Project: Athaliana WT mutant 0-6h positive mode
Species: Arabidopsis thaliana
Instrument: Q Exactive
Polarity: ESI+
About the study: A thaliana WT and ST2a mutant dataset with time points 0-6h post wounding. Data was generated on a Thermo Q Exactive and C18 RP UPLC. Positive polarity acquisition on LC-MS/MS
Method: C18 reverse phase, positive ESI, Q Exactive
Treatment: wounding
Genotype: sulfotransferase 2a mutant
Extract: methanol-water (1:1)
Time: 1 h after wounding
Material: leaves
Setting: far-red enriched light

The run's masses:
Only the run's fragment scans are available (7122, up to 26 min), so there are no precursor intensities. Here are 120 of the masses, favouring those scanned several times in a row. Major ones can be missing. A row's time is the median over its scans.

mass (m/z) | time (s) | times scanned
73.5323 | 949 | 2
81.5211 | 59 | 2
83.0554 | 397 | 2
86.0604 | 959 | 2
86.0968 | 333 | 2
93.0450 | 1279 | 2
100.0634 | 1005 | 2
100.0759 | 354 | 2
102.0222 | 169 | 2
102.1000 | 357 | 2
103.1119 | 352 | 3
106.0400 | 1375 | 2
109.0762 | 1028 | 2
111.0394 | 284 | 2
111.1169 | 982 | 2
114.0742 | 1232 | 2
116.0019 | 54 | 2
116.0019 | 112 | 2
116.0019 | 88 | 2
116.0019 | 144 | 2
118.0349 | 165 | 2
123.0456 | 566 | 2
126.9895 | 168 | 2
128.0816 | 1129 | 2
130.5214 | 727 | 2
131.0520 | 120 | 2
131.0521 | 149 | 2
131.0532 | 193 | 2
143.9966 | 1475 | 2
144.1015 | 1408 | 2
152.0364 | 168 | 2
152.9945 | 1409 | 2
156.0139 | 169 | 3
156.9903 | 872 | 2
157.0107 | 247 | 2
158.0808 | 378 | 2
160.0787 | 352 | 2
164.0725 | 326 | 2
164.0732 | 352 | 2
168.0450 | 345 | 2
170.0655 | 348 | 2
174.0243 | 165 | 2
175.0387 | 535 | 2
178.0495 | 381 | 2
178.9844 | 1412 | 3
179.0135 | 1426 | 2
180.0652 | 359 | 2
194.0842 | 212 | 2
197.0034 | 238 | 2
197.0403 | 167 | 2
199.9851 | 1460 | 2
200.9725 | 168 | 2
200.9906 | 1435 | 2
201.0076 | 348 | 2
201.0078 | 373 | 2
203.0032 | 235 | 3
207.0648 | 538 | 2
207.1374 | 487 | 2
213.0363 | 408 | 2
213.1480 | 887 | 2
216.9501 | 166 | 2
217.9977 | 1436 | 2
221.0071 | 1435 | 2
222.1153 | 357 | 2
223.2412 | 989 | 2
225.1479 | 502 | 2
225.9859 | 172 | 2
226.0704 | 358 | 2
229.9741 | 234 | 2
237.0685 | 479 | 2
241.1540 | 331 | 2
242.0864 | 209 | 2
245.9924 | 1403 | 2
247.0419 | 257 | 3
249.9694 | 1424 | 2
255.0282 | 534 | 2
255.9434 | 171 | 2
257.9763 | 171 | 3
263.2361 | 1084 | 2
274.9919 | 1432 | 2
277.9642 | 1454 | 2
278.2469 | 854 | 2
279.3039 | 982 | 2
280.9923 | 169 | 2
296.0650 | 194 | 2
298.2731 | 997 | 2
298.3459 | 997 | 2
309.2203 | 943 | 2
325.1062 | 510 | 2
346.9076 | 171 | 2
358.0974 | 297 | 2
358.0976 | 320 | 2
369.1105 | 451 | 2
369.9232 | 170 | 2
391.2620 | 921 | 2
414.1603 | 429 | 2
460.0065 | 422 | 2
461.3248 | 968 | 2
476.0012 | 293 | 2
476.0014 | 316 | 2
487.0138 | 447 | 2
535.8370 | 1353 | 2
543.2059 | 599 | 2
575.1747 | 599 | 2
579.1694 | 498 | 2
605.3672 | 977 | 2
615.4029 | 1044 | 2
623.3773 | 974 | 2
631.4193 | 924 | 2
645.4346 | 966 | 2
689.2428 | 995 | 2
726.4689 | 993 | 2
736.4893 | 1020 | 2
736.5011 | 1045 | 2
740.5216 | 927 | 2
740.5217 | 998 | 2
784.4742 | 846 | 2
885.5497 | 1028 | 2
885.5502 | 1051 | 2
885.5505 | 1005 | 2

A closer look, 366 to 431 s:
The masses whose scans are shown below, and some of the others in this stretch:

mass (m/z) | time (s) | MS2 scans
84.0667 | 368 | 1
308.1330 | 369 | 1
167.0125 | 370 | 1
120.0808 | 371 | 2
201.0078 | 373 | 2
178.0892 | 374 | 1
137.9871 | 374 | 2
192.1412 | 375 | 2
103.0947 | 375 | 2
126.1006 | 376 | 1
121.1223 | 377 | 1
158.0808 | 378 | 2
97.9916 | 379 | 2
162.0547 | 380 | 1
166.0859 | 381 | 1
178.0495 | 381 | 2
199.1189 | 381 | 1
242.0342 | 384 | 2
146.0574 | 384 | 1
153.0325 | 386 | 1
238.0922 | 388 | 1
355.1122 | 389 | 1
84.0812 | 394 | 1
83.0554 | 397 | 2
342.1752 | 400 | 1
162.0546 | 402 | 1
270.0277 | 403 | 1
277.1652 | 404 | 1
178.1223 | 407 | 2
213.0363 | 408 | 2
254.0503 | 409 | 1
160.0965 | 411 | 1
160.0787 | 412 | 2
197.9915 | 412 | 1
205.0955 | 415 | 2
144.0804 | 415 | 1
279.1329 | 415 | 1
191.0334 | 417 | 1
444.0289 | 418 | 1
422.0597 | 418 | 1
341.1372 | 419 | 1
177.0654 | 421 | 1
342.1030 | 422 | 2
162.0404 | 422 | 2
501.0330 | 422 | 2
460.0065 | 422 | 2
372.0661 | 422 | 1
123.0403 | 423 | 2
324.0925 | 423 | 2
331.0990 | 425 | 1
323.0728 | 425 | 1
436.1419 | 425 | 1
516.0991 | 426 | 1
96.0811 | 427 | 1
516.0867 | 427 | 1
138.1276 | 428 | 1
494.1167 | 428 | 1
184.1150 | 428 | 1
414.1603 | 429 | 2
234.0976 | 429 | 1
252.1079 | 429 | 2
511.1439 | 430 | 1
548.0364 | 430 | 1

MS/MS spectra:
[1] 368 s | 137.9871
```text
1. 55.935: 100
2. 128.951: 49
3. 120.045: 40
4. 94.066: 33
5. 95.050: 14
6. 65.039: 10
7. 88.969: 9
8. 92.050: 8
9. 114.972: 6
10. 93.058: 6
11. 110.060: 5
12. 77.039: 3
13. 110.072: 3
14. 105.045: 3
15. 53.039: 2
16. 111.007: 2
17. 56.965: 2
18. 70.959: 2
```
Likely iron adduct ion: FeC4H6N2+.

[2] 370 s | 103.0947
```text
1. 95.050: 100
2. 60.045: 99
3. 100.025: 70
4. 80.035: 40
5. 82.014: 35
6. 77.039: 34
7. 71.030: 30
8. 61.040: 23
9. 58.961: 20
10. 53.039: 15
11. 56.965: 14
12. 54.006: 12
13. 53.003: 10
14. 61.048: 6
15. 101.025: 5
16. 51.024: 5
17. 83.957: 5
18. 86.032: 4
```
No confident formula. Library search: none.

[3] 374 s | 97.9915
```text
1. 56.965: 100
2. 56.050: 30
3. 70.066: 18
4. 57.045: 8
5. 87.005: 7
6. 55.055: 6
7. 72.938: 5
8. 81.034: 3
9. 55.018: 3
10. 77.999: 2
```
No confident formula. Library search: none.

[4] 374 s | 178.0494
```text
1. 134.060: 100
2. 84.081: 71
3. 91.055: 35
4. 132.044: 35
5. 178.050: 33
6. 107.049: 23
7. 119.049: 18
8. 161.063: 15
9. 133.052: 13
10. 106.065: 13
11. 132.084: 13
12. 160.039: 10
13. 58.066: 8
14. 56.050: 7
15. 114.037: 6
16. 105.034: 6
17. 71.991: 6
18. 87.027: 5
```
Likely formula C9H7NO3 ([M+H]+, ion C9H8NO3+).
Peak formulas, by exact mass:
m/z 178.050 precursor
m/z 160.039 C9H6NO2+ (H2O lost)
m/z 134.060 C8H8NO+ (CO2 lost)
m/z 133.052 C8H7NO+•
m/z 132.044 C8H6NO+ (CH2O2 lost)
m/z 119.049 C8H7O+ (CHNO2 lost)
m/z 107.049 C7H7O+ (C2HNO2 lost)
m/z 106.065 C7H8N+ (C2O3 lost)
m/z 105.034 C7H5O+ (C2H3NO2 lost)
m/z 91.055 C7H7+ (C2HNO3 lost)

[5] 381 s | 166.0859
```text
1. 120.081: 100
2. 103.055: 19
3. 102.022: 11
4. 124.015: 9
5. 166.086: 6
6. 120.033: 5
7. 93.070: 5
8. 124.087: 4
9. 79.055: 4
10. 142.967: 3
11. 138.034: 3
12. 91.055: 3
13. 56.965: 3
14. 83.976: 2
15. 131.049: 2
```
Likely Phenylalanine, NC(Cc1ccccc1)C(=O)O or a close isomer (C9H11NO2, [M+H]+). Class: Carboxylic acids and derivatives.
Structure candidates for C9H11NO2 [M+H]+, most likely first:
0.46 Phenylalanine, NC(Cc1ccccc1)C(=O)O
0.54 something else
Peak formulas, by exact mass:
m/z 166.086 precursor
m/z 120.081 C8H10N+ (CH2O2 lost)
m/z 103.055 C8H7+ (CH5NO2 lost)
m/z 93.070 C7H9+ (C2H3NO2 lost)

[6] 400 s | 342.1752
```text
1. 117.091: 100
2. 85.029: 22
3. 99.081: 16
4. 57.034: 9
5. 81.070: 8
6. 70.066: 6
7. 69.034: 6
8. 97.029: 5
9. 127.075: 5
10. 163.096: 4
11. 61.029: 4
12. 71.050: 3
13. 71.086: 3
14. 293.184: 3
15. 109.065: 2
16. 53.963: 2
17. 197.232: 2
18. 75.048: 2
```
Likely formula C13H24O9 ([M+NH4]+, ion C13H28NO9+). Class: Fatty Acyls.
Peak formulas, by exact mass:
m/z 127.075 C7H11O2+
m/z 117.091 C6H13O2+
m/z 99.081 C6H11O+
m/z 97.029 C5H5O2+
m/z 85.029 C4H5O2+
m/z 81.070 C6H9+
m/z 69.034 C4H5O+
m/z 57.034 C3H5O+

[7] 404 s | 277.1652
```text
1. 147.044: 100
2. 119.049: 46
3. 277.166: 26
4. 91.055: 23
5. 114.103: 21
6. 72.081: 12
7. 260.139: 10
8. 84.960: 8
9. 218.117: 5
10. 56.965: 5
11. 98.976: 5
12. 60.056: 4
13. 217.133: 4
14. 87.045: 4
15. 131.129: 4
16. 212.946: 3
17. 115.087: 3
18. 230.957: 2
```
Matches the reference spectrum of Coumaroyl agmatine. Formula C14H20N4O2, ion [M+H]+, structure NC(N)=NCCCCNC(=O)C=Cc1ccc(O)cc1. Class: Phenylpropanoids and polyketides > Cinnamic acids and derivatives.
Peak formulas, by exact mass:
m/z 277.166 precursor
m/z 218.117 C13H16NO2+ (CH5N3 lost)
m/z 217.133 C13H17N2O+ (CH4N2O lost)
m/z 147.044 C9H7O2+ coumaroyl acylium
m/z 131.129 C5H15N4+
m/z 119.049 C8H7O+
m/z 115.087 C5H11N2O+
m/z 114.103 C5H12N3+
m/z 91.055 C7H7+ benzyl/tropylium
m/z 72.081 C4H10N+

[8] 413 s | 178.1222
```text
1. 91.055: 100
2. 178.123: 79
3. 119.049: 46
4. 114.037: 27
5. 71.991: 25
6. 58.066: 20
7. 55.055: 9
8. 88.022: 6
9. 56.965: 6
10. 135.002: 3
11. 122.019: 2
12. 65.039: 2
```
Composition C11H16NO+; not identified further.
Structure candidates for C11H16NO [M]+, most likely first:
0.09 trimethyl-(2-oxo-1-phenylethyl)azanium, C[N+](C)(C)C(C=O)c1ccccc1
0.09 (4-formylphenyl)methyl-trimethylazanium, C[N+](C)(C)Cc1ccc(C=O)cc1
0.07 trimethyl(phenacyl)azanium, C[N+](C)(C)CC(=O)c1ccccc1
0.75 something else
Peak formulas, by exact mass:
m/z 178.123 precursor
m/z 119.049 C8H7O+ (C3H9N lost)
m/z 91.055 C7H7+ (C4H9NO lost)
m/z 58.066 C3H8N+
m/z 55.055 C4H7+

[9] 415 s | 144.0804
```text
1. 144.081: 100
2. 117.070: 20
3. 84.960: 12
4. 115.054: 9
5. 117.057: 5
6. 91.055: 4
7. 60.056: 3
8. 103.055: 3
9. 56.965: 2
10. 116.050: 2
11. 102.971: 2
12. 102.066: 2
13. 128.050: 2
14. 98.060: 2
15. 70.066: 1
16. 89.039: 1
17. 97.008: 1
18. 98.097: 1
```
Composition C10H10N+; not identified further. Class: Indoles and derivatives.
Peak formulas, by exact mass:
m/z 144.081 precursor
m/z 128.050 C9H6N+ (CH4 lost)
m/z 117.070 C9H9+ (HCN lost)
m/z 117.057 C8H7N+•
m/z 116.050 C8H6N+ (C2H4 lost)
m/z 115.054 C9H7+ (CH3N lost)
m/z 103.055 C8H7+ (C2H3N lost)
m/z 91.055 C7H7+ (C3H3N lost)
m/z 89.039 C7H5+ (C3H5N lost)

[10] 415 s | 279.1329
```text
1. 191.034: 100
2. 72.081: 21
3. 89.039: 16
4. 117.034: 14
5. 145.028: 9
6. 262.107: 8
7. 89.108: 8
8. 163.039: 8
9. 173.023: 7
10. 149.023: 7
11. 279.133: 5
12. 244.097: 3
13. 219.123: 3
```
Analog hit: Caffeoyl putrescin | NCCCCNC(=O)C=Cc1ccc(O)c(O)c1 | [M+H]+ | delta +27.9949 | +CO. Ion C14H19N2O4+, neutral C14H18N2O4. Treat the relationship as a lead only.
Peak formulas, by exact mass:
m/z 279.133 precursor
m/z 191.034 C10H7O4+ (C4H12N2 lost)
m/z 163.039 C9H7O3+
m/z 145.028 C9H5O2+
m/z 117.034 C8H5O+
m/z 89.108 C4H13N2+
m/z 89.039 C7H5+
m/z 72.081 C4H10N+

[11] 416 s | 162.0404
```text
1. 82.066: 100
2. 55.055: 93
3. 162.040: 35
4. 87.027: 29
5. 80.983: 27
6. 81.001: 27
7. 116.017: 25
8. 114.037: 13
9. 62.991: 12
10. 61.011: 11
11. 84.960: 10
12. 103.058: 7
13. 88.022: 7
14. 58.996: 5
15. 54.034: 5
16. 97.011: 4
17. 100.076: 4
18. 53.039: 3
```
Likely formula C6H11NS2 ([M+H]+, ion C6H12NS2+). Class: Organic disulfides.
Structure candidates for C6H11NS2 [M+H]+, most likely first:
0.17 5-(methyldisulfanyl)pentanenitrile, CSSCCCCC#N
0.03 4-(Methylthio)butyl thiocyanate, CSCCCCSC#N
0.80 something else
Peak formulas, by exact mass:
m/z 162.040 precursor
m/z 114.037 C5H8NS+ (CH4S lost)
m/z 103.058 C5H11S+ (CHNS lost)
m/z 97.011 C5H5S+
m/z 88.022 C3H6NS+ (C3H6S lost)
m/z 87.027 C4H7S+ (C2H5NS lost)
m/z 82.066 C5H8N+ (CH4S2 lost)
m/z 80.983 CH5S2+ (C5H7N lost)
m/z 61.011 C2H5S+
m/z 58.996 C2H3S+
m/z 55.055 C4H7+
m/z 54.034 C3H4N+

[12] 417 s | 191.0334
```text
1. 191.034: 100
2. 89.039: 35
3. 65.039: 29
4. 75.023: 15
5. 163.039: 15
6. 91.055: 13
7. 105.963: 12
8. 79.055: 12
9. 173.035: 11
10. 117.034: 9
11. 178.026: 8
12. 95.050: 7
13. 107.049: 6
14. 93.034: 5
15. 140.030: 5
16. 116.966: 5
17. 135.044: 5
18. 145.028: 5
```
Composition C10H7O4+; not identified further.
Peak formulas, by exact mass:
m/z 191.034 precursor
m/z 178.026 C9H6O4+•
m/z 163.039 C9H7O3+ (CO lost)
m/z 145.028 C9H5O2+ (CH2O2 lost)
m/z 135.044 C8H7O2+ (C2O2 lost)
m/z 117.034 C8H5O+ (C2H2O3 lost)
m/z 107.049 C7H7O+ (C3O3 lost)
m/z 93.034 C6H5O+ (C4H2O3 lost)
m/z 91.055 C7H7+ (C3O4 lost)
m/z 89.039 C7H5+

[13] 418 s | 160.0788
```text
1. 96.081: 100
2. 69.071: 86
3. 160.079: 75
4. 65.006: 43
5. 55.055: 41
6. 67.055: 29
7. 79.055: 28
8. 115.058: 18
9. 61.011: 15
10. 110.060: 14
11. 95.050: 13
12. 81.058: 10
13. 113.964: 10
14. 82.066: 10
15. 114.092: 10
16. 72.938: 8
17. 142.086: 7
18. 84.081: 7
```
Composition C7H14NOS+; not identified further.
Peak formulas, by exact mass:
m/z 160.079 precursor
m/z 115.058 C6H11S+ (CH3NO lost)
m/z 114.092 C6H12NO+ (CH2S lost)
m/z 110.060 C6H8NO+
m/z 96.081 C6H10N+ (CH4OS lost)
m/z 95.050 C6H7O+
m/z 84.081 C5H10N+ (C2H4OS lost)
m/z 82.066 C5H8N+ (C2H6OS lost)
m/z 79.055 C6H7+
m/z 69.071 C5H9+ (C2H5NOS lost)
m/z 67.055 C5H7+ (C2H7NOS lost)
m/z 65.006 CH5OS+ (C6H9N lost)
m/z 61.011 C2H5S+ (C5H9NO lost)
m/z 55.055 C4H7+

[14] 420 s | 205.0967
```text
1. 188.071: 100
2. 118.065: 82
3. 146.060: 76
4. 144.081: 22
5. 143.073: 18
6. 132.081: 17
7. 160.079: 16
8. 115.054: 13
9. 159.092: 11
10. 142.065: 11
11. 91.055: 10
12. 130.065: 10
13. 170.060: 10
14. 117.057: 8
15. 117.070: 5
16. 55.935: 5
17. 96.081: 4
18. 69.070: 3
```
Neutral formula C11H12N2O2 ([M+H]+); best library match Tryptophan, SMILES NC(Cc1c[nH]c2ccccc12)C(=O)O. Compound class: Organoheterocyclic compounds > Indoles and derivatives.
Peak formulas, by exact mass:
m/z 188.071 C11H10NO2+ (NH3 lost)
m/z 170.060 C11H8NO+ (H2O + NH3 lost)
m/z 159.092 C10H11N2+ tryptophan immonium
m/z 146.060 C9H8NO+ (C2H5NO lost)
m/z 144.081 C10H10N+ (CH3NO2 lost)
m/z 143.073 C10H9N+•
m/z 142.065 C10H8N+ (CH5NO2 lost)
m/z 132.081 C9H10N+ (C2H3NO2 lost)
m/z 130.065 C9H8N+ indolylmethyl (quinolinium)
m/z 118.065 C8H8N+ (C3H5NO2 lost)
m/z 117.070 C9H9+ (C2H4N2O2 lost)
m/z 115.054 C9H7+ (C2H6N2O2 lost)
m/z 91.055 C7H7+

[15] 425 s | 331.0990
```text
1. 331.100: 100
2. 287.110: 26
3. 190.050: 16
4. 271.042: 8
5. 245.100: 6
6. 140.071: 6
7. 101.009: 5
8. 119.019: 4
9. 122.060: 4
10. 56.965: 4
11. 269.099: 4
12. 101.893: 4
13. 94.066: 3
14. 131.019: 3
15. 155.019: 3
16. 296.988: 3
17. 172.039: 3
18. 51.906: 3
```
Best ion formula, uncertain: C12H20NaO9+. Another ion of the same compound would help confirm this.

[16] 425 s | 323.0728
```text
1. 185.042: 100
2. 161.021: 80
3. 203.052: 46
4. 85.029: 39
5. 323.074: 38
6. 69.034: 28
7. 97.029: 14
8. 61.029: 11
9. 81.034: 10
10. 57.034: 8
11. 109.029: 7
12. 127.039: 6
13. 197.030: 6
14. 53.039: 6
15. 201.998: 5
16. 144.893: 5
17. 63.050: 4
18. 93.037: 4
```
Tentatively Benzoic acid + 1O, O-Hex, O=C(O)c1ccccc1OC1OC(CO)C(O)C(O)C1O or a related isomer (C13H16O8, [M+Na]+). Class: Organooxygen compounds.
Structure candidates for C13H16O8 [M+Na]+, most likely first:
0.07 Benzoic acid + 1O, O-Hex, O=C(O)c1ccccc1OC1OC(CO)C(O)C(O)C1O
0.06 glucosyl salicylate, O=C(OC1OC(CO)C(O)C(O)C1O)c1ccccc1O
0.87 something else
Peak formulas, by exact mass:
m/z 323.074 precursor
m/z 203.052 C6H12NaO6+
m/z 197.030 C5H9O8+
m/z 185.042 C6H10NaO5+
m/z 161.021 C7H6NaO3+
m/z 127.039 C6H7O3+
m/z 109.029 C6H5O2+
m/z 97.029 C5H5O2+
m/z 85.029 C4H5O2+
m/z 81.034 C5H5O+
m/z 69.034 C4H5O+
m/z 61.029 C2H5O2+
m/z 57.034 C3H5O+
m/z 53.039 C4H5+

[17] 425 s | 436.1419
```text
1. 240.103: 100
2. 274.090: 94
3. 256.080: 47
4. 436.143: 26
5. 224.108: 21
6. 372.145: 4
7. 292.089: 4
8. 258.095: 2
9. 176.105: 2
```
Likely formula C16H31NO7S2 ([M+Na]+, ion C16H31NNaO7S2+). Another ion of the same compound would help confirm this.
Peak formulas, by exact mass:
m/z 436.143 precursor
m/z 372.145 C15H27NNaO6S+ (CH4OS lost)
m/z 274.090 C9H17NNaO7+
m/z 240.103 C10H19NNaO2S+

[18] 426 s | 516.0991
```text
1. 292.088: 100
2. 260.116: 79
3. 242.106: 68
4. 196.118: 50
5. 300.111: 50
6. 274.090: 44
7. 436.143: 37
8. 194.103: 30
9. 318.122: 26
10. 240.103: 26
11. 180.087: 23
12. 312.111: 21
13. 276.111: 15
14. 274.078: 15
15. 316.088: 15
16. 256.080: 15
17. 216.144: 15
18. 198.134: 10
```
Composition C16H31NNaO10S3+; not identified further. Class: Organooxygen compounds. Another ion of the same compound would help confirm this.
Peak formulas, by exact mass:
m/z 436.143 C16H31NNaO7S2+ (SO3 lost)
m/z 318.122 C10H24NO8S+
m/z 312.111 C11H22NO7S+
m/z 300.111 C10H22NO7S+
m/z 242.106 C8H20NO5S+
m/z 196.118 C7H18NO5+
m/z 194.103 C7H16NO5+
m/z 180.087 C6H14NO5+

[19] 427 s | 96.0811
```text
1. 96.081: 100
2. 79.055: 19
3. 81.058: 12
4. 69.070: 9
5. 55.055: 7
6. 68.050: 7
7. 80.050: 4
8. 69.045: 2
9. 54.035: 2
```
Composition C6H10N+; not identified further.
Peak formulas, by exact mass:
m/z 96.081 precursor
m/z 80.050 C5H6N+ (CH4 lost)
m/z 79.055 C6H7+ (NH3 lost)
m/z 69.070 C5H9+ (HCN lost)
m/z 68.050 C4H6N+ (C2H4 lost)
m/z 55.055 C4H7+ (C2H3N lost)
m/z 54.035 C3H4N+ (C3H6 lost)

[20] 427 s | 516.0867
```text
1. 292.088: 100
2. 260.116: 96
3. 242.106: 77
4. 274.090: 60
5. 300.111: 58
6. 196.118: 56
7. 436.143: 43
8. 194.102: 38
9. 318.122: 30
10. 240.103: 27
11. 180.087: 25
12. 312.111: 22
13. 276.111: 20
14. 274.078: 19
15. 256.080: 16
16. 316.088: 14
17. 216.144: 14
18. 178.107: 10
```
No confident formula. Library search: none.

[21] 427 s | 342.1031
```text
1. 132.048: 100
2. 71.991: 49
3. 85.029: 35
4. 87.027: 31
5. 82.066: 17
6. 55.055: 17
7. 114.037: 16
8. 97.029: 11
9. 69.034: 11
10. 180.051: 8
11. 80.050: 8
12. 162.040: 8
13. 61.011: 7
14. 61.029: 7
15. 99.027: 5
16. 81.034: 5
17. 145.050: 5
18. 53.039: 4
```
Tentatively 4-(methylthio)butyldesulfoglucosinolate, CSCCCCC(=NO)SC1OC(CO)C(O)C(O)C1O (C12H23NO6S2, [M+H]+). Class: Organooxygen compounds.
Structure candidates for C12H23NO6S2 [M+H]+, most likely first:
0.65 4-(methylthio)butyldesulfoglucosinolate, CSCCCCC(=NO)SC1OC(CO)C(O)C(O)C1O
0.35 something else
Peak formulas, by exact mass:
m/z 145.050 C6H9O4+
m/z 132.048 C5H10NOS+
m/z 114.037 C5H8NS+
m/z 99.027 C5H7S+
m/z 97.029 C5H5O2+
m/z 87.027 C4H7S+
m/z 85.029 C4H5O2+
m/z 82.066 C5H8N+
m/z 81.034 C5H5O+
m/z 80.050 C5H6N+
m/z 71.991 C2H2NS+
m/z 69.034 C4H5O+
m/z 61.029 C2H5O2+
m/z 61.011 C2H5S+
m/z 55.055 C4H7+
m/z 53.039 C4H5+

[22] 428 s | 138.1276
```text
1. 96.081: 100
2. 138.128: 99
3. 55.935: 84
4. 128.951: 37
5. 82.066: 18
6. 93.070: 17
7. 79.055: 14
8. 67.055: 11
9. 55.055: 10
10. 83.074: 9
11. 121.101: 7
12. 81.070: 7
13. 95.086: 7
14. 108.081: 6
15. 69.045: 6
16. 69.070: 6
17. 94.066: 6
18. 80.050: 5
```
Composition C9H16N+; not identified further. Possibly formed in the source.
Peak formulas, by exact mass:
m/z 138.128 precursor
m/z 121.101 C9H13+ (NH3 lost)
m/z 108.081 C7H10N+ (C2H6 lost)
m/z 96.081 C6H10N+ (C3H6 lost)
m/z 95.086 C7H11+ (C2H5N lost)
m/z 94.066 C6H8N+ (C3H8 lost)
m/z 93.070 C7H9+ (C2H7N lost)
m/z 82.066 C5H8N+ (C4H8 lost)
m/z 81.070 C6H9+ (C3H7N lost)
m/z 80.050 C5H6N+ (C4H10 lost)
m/z 79.055 C6H7+ (C3H9N lost)
m/z 69.070 C5H9+ (C4H7N lost)
m/z 67.055 C5H7+ (C4H9N lost)
m/z 55.055 C4H7+ (C5H9N lost)

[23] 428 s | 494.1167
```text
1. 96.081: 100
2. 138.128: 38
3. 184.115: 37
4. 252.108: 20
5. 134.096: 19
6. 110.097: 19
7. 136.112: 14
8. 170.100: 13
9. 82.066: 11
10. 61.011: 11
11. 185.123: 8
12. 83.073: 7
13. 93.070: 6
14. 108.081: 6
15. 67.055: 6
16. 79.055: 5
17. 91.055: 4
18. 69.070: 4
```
Likely (Methylsulfinyl)octyl glucosinolate, C[S+]([O-])CCCCCCCCC(=NOS(=O)(=O)O)SC1OC(CO)C(O)C(O)C1O or a close isomer (C16H31NO10S3, [M+H]+). Class: Organooxygen compounds.
Structure candidates for C16H31NO10S3 [M+H]+, most likely first:
0.40 (Methylsulfinyl)octyl glucosinolate, C[S+]([O-])CCCCCCCCC(=NOS(=O)(=O)O)SC1OC(CO)C(O)C(O)C1O
0.60 something else
Peak formulas, by exact mass:
m/z 184.115 C10H18NS+
m/z 170.100 C9H16NS+
m/z 138.128 C9H16N+
m/z 136.112 C9H14N+
m/z 134.096 C9H12N+
m/z 110.097 C7H12N+
m/z 108.081 C7H10N+
m/z 96.081 C6H10N+
m/z 93.070 C7H9+
m/z 91.055 C7H7+
m/z 82.066 C5H8N+
m/z 79.055 C6H7+
m/z 69.070 C5H9+
m/z 67.055 C5H7+
m/z 61.011 C2H5S+

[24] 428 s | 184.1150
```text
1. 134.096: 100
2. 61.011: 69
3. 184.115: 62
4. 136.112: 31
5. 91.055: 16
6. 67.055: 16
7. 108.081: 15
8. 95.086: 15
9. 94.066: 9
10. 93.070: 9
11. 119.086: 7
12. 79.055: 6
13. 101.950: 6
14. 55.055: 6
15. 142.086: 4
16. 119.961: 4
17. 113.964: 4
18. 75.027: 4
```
Composition C10H18NS+; not identified further.
Peak formulas, by exact mass:
m/z 184.115 precursor
m/z 136.112 C9H14N+ (CH4S lost)
m/z 134.096 C9H12N+
m/z 119.086 C9H11+
m/z 108.081 C7H10N+ (C3H8S lost)
m/z 95.086 C7H11+ (C3H7NS lost)
m/z 94.066 C6H8N+ (C4H10S lost)
m/z 93.070 C7H9+ (C3H9NS lost)
m/z 91.055 C7H7+
m/z 79.055 C6H7+
m/z 67.055 C5H7+
m/z 61.011 C2H5S+
m/z 55.055 C4H7+

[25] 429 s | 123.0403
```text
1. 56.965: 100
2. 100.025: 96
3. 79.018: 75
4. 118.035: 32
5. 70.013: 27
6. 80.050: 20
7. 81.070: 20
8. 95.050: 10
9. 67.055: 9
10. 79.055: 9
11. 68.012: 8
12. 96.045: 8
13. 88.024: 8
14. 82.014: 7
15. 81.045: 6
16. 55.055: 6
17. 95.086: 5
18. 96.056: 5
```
Fragments with one fitting formula: 67.055 C5H7+. No confident formula. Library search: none.

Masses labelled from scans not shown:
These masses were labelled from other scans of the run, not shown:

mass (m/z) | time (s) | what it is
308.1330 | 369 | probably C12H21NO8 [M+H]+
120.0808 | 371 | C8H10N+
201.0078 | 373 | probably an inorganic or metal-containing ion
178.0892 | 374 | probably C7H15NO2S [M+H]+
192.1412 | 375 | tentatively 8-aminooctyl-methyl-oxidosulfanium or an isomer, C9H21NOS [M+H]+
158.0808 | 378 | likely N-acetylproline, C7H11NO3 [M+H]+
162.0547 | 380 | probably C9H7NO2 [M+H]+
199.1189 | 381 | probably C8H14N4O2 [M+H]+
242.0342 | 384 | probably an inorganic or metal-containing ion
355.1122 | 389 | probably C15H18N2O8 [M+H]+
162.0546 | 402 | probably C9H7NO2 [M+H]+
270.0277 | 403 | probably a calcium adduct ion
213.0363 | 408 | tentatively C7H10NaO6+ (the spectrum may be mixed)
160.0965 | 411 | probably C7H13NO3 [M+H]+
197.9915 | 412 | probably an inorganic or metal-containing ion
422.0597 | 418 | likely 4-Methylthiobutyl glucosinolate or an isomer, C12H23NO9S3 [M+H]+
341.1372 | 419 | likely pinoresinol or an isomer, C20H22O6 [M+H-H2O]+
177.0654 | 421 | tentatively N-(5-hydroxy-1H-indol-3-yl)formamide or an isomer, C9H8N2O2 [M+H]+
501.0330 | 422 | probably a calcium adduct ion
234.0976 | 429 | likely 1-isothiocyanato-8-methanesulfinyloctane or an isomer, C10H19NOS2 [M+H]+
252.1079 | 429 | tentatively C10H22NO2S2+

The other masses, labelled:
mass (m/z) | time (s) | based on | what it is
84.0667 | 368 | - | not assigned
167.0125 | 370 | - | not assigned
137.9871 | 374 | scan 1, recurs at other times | probably an iron adduct ion (perhaps background, or a peak's tail)
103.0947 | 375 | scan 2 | not assigned
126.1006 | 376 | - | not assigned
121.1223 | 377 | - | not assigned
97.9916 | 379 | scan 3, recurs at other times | not assigned (perhaps background, or a peak's tail)
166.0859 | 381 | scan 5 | likely Phenylalanine or an isomer, C9H11NO2 [M+H]+
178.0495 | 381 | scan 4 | probably C9H7NO3 [M+H]+
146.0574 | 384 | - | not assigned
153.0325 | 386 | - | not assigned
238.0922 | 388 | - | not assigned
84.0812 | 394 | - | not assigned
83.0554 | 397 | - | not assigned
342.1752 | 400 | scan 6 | probably C13H24O9 [M+NH4]+
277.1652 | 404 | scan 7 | putatively Coumaroyl agmatine, C14H20N4O2 [M+H]+
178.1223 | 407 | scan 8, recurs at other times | C11H16NO+ (perhaps background, or a peak's tail)
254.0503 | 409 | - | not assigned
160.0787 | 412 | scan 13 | C7H14NOS+
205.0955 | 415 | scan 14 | putatively Tryptophan, C11H12N2O2 [M+H]+
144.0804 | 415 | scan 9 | C10H10N+
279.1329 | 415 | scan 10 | probably C14H18N2O4 [M+H]+
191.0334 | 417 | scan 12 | C10H7O4+
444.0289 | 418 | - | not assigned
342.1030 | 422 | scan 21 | tentatively 4-(methylthio)butyldesulfoglucosinolate, C12H23NO6S2 [M+H]+
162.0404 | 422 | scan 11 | probably C6H11NS2 [M+H]+
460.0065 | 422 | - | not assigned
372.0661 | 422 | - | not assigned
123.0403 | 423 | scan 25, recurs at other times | not assigned (perhaps background, or a peak's tail)
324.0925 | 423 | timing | probably [M+H-H2O]+ of the molecule that gives 342.1030 (tentatively 4-(methylthio)butyldesulfoglucosinolate)
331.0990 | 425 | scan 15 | tentatively C12H20NaO9+
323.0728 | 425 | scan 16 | tentatively Benzoic acid + 1O, O-Hex or an isomer, C13H16O8 [M+Na]+
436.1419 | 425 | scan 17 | probably C16H31NO7S2 [M+Na]+
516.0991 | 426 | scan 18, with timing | probably [M+Na]+ of the molecule that gives 494.1167 (likely (Methylsulfinyl)octyl glucosinolate or an isomer)
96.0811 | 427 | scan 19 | C6H10N+
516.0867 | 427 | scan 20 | not assigned
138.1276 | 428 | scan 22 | C9H16N+
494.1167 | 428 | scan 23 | likely (Methylsulfinyl)octyl glucosinolate or an isomer, C16H31NO10S3 [M+H]+
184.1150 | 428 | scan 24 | C10H18NS+
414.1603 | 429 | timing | probably [M+H]+ of the molecule that gives 436.1419 (C16H31NO7S2)
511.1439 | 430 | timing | probably [M+NH4]+ of the molecule that gives 494.1167 (likely (Methylsulfinyl)octyl glucosinolate or an isomer)
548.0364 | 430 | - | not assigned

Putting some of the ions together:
- At 422 s, 2 masses probably come from one molecule, tentatively 4-(methylthio)butyldesulfoglucosinolate (C12H23NO6S2): 342.1030 [M+H]+ and 324.0925 [M+H-H2O]+.
- At 425 s, 2 masses probably come from one molecule, C16H31NO7S2: 436.1419 [M+Na]+ and 414.1603 [M+H]+.
- At 428 s, 3 masses probably come from one molecule, likely (Methylsulfinyl)octyl glucosinolate or an isomer (C16H31NO10S3): 494.1167 [M+H]+, 516.0991 [M+Na]+ and 511.1439 [M+NH4]+.